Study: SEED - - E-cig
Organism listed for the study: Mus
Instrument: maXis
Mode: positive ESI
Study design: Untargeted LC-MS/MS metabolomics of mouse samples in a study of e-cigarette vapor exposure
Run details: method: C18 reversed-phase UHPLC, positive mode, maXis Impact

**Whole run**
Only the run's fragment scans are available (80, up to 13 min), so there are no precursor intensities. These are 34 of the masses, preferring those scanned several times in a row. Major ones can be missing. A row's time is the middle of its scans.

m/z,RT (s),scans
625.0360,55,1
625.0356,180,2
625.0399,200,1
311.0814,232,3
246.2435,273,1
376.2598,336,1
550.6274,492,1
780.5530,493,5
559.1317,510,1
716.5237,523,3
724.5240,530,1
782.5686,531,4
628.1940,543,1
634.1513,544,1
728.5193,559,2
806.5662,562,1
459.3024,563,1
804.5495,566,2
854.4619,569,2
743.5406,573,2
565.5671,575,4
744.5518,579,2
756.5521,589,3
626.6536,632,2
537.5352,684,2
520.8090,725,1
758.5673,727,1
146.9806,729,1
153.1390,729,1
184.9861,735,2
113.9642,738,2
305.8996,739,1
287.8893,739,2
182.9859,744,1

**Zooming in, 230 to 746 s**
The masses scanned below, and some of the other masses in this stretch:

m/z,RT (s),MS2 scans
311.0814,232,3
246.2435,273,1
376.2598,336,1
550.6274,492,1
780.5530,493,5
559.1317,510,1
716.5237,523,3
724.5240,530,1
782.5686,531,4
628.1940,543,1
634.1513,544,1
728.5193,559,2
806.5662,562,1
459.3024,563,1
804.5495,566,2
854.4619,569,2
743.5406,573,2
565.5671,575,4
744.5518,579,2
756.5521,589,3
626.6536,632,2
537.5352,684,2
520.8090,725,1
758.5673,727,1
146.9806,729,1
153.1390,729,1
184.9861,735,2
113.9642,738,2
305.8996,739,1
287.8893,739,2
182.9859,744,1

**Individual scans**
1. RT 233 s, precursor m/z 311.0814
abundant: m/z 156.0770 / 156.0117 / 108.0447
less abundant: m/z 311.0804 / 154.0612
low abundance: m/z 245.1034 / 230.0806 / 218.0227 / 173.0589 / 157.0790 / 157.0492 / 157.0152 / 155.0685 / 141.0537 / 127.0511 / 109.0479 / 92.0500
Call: Likely Sulfadimethoxine, COc1cc(NS(=O)(=O)c2ccc(N)cc2)nc(OC)n1 (C12H14N4O4S, [M+H]+). Estimated probability 0.79. Likely class: Benzene and substituted derivatives.
Structure candidates for C12H14N4O4S [M+H]+, most likely first: Sulfadimethoxine, COc1cc(NS(=O)(=O)c2ccc(N)cc2)nc(OC)n1 0.79; sulphamoprine, COc1cc(OC)nc(NS(=O)(=O)c2ccc(N)cc2)n1 0.09; Sulfadoxine, COc1ncnc(NS(=O)(=O)c2ccc(N)cc2)c1OC 0.05; something else 0.07
Peaks: m/z 92.0500 C6H6N+; m/z 108.0447 C6H6NO+; m/z 141.0537 C7H9O3+ (C5H6N4OS lost); m/z 154.0612 C6H8N3O2+ (C6H7NO2S lost); m/z 156.0117 C6H6NO2S+ (C6H9N3O2 lost); m/z 156.0770 C6H10N3O2+ (C6H5NO2S lost); m/z 218.0227 C6H8N3O4S+ (C6H7N lost); m/z 245.1034 C12H13N4O2+ (H2O2S lost); m/z 311.0804 precursor

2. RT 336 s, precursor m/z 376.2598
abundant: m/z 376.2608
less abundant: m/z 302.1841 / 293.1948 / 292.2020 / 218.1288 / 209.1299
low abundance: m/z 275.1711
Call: Tentatively CC(C)(C)C(=O)Nc1cc(NC(=O)C(C)(C)C)cc(NC(=O)C(C)(C)C)c1 (C21H33N3O3, [M+H]+). Estimated probability 0.64.
Structure candidates for C21H33N3O3 [M+H]+, most likely first: CC(C)(C)C(=O)Nc1cc(NC(=O)C(C)(C)C)cc(NC(=O)C(C)(C)C)c1 0.64; N-[3,5-bis(2-methylbutanoylamino)phenyl]-2-methylbutanamide, CCC(C)C(=O)Nc1cc(NC(=O)C(C)CC)cc(NC(=O)C(C)CC)c1 0.04; something else 0.32
Peaks: m/z 218.1288 C12H16N3O+ (C9H18O2 lost); m/z 302.1841 C17H24N3O2+ (C4H10O lost); m/z 376.2608 precursor

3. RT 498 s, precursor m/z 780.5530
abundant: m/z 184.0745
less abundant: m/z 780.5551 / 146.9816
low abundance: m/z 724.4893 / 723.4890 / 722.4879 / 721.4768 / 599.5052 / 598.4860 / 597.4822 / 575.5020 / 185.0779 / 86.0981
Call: Ion formula probably C42H80NNaO8P+. Estimated probability 0.62. Likely class: Glycerophospholipids.
Peaks: m/z 146.9816 C2H5NaO4P+; m/z 599.5052 C39H67O4+; m/z 721.4768 C39H71NaO8P+ (C3H9N lost); m/z 723.4890 C39H73NaO8P+ (C3H7N lost); m/z 780.5551 precursor

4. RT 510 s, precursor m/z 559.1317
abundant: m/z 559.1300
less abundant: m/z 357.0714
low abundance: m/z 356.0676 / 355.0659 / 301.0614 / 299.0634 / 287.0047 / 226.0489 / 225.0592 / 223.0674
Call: Reads as siloxane background ion. This scan alone may not settle the call. Estimated probability 0.93.

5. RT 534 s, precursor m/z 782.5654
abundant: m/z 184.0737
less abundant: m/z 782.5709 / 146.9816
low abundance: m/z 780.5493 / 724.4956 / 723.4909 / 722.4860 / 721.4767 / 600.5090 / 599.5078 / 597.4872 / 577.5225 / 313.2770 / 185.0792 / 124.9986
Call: Ion formula probably C44H81NO8P+. Estimated probability 0.70. Likely class: Glycerophospholipids.

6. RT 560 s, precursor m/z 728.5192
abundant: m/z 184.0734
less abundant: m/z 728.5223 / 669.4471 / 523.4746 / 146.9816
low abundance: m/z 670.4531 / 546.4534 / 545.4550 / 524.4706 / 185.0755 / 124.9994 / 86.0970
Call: Ion formula probably C38H76NNaO8P+. Estimated probability 0.75.
Peaks: m/z 146.9816 C2H5NaO4P+; m/z 669.4471 C35H67NaO8P+ (C3H9N lost); m/z 728.5223 precursor

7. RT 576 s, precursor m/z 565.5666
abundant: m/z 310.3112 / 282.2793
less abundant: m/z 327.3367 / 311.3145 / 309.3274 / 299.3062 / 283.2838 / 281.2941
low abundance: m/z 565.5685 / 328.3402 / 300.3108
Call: [M+H]+ of C36H72N2O2; probably N-[2-(hexadecanoylamino)ethyl]octadecanamide, CCCCCCCCCCCCCCCCCC(=O)NCCNC(=O)CCCCCCCCCCCCCCC or a near isomer. Estimated probability 0.73. Likely class: Fatty Acyls.
Peaks: m/z 281.2941 C18H37N2+; m/z 282.2793 C18H36NO+; m/z 299.3062 C18H39N2O+; m/z 309.3274 C20H41N2+; m/z 310.3112 C20H40NO+; m/z 327.3367 C20H43N2O+; m/z 565.5685 precursor

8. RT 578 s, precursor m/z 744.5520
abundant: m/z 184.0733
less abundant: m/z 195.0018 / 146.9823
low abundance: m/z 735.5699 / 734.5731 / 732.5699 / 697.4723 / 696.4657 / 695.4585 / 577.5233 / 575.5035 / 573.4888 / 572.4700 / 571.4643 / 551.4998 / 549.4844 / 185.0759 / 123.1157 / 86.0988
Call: Likely formula C41H78NO8P ([M+H]+, ion C41H79NO8P+). Estimated probability 0.83.
Peaks: m/z 146.9823 C4H4O4P+; m/z 549.4844 C35H65O4+ (C6H14NO4P lost); m/z 551.4998 C35H67O4+ (C6H12NO4P lost)

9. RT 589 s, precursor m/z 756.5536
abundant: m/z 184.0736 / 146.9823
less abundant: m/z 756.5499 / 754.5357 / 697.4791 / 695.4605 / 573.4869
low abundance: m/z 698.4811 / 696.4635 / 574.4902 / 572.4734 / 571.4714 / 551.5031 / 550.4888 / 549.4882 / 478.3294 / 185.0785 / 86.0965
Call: Likely formula C42H78NO8P ([M+H]+, ion C42H79NO8P+). Estimated probability 0.87. Likely class: Glycerophospholipids.
Peaks: m/z 146.9823 C4H4O4P+; m/z 549.4882 C35H65O4+; m/z 551.5031 C35H67O4+; m/z 571.4714 C37H63O4+; m/z 572.4734 C33H67NO4P+ (C9H12O4 lost); m/z 573.4869 C37H65O4+ (C5H14NO4P lost); m/z 697.4791 C39H70O8P+ (C3H9N lost); m/z 756.5499 precursor

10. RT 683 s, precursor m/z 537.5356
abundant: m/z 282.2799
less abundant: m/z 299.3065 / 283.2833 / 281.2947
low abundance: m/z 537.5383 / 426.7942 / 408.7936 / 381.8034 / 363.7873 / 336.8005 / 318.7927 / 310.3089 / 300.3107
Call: Tentatively N-[2-(hexadecanoylamino)ethyl]hexadecanamide, CCCCCCCCCCCCCCCC(=O)NCCNC(=O)CCCCCCCCCCCCCCC or a related isomer (C34H68N2O2, [M+H]+). Estimated probability 0.67. Likely class: Fatty Acyls.
Peaks: m/z 281.2947 C18H37N2+; m/z 282.2799 C18H36NO+; m/z 299.3065 C18H39N2O+; m/z 537.5383 precursor

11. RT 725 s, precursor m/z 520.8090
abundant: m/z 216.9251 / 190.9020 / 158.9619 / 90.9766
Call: Reads as inorganic or metal-containing ion. This scan alone may not settle the call. Estimated probability 0.63.

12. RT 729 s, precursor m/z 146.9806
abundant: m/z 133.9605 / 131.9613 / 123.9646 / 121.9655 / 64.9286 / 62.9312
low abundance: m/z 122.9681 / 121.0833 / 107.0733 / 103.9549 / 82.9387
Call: Reads as inorganic or metal-containing ion. Estimated probability 0.80.

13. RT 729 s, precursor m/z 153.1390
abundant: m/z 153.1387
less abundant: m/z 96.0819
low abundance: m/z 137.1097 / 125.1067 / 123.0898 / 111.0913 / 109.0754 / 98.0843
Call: Composition C9H17N2+; not identified further. Estimated probability 1.00.
Peaks: m/z 109.0754 C6H9N2+ (C3H8 lost); m/z 111.0913 C6H11N2+ (C3H6 lost); m/z 123.0898 C7H11N2+ (C2H6 lost); m/z 125.1067 C7H13N2+ (C2H4 lost); m/z 153.1387 precursor

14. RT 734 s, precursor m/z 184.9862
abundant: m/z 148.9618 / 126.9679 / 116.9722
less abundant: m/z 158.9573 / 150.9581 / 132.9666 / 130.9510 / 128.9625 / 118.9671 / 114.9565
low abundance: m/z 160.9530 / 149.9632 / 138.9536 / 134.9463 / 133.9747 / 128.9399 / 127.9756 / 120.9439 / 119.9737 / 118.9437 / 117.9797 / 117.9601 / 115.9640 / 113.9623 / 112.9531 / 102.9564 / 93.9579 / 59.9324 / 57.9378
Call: Reads as inorganic or metal-containing ion. Estimated probability 0.80.

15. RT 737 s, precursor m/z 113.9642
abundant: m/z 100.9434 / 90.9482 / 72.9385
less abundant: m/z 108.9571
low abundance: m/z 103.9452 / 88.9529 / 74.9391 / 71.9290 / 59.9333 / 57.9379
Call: Reads as inorganic or metal-containing ion. Estimated probability 0.80.

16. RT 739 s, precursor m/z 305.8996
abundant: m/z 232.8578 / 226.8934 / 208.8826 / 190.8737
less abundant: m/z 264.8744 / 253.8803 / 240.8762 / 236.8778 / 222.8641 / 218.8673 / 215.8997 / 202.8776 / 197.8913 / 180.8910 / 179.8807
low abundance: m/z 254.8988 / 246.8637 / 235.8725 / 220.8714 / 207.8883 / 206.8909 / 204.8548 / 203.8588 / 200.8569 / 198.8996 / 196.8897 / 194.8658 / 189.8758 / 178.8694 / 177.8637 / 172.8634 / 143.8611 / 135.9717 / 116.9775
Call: Reads as inorganic or metal-containing ion. Estimated probability 0.80.

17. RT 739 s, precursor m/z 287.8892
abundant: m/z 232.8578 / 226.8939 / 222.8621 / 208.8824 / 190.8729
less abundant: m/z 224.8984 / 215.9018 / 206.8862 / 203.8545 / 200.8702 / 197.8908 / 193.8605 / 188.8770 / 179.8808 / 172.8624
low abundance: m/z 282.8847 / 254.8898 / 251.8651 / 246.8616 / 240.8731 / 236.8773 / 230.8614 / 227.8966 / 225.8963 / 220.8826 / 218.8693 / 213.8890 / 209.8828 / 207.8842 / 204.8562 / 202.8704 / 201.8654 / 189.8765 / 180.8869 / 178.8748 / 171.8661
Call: Reads as inorganic or metal-containing ion. Estimated probability 0.80.

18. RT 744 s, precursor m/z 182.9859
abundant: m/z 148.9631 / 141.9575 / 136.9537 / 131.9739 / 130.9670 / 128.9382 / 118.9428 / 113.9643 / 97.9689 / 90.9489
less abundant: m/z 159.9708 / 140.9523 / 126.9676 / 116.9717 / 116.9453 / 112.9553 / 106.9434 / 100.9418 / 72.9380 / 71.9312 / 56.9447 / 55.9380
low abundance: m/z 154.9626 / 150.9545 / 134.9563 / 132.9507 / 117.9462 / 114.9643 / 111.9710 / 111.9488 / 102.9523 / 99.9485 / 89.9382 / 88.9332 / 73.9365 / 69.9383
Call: Reads as inorganic or metal-containing ion. Estimated probability 0.80.

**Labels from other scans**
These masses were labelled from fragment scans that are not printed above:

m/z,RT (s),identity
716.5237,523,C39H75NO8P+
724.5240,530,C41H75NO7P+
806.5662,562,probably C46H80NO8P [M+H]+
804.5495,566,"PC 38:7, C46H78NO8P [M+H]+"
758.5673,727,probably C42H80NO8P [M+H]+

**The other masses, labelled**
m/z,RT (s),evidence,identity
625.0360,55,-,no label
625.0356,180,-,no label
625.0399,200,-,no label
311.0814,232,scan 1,"likely Sulfadimethoxine, C12H14N4O4S [M+H]+, often an added standard"
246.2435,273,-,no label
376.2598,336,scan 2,"tentatively CC(C)(C)C(=O)Nc1cc(NC(=O)C(C)(C)C)cc(NC(=O)C(C)(C)C)c1, C21H33N3O3 [M+H]+, usually a lab contaminant"
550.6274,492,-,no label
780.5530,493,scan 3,tentatively C42H80NNaO8P+
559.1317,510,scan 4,probably a siloxane background ion
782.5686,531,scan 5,tentatively C44H81NO8P+
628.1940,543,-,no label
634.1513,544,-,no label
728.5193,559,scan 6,tentatively C38H76NNaO8P+
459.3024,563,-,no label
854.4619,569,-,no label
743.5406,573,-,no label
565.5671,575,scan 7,"likely N-[2-(hexadecanoylamino)ethyl]octadecanamide or an isomer, C36H72N2O2 [M+H]+, usually a lab contaminant"
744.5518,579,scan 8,probably C41H78NO8P [M+H]+
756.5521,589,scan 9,probably C42H78NO8P [M+H]+
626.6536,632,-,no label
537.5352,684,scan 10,"tentatively N-[2-(hexadecanoylamino)ethyl]hexadecanamide or an isomer, C34H68N2O2 [M+H]+, usually a lab contaminant"
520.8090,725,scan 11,probably an inorganic or metal-containing ion
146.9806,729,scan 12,probably an inorganic or metal-containing ion
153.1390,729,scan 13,C9H17N2+
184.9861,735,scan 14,probably an inorganic or metal-containing ion
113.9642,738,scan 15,probably an inorganic or metal-containing ion
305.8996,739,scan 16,probably an inorganic or metal-containing ion
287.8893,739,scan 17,probably an inorganic or metal-containing ion
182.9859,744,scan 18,probably an inorganic or metal-containing ion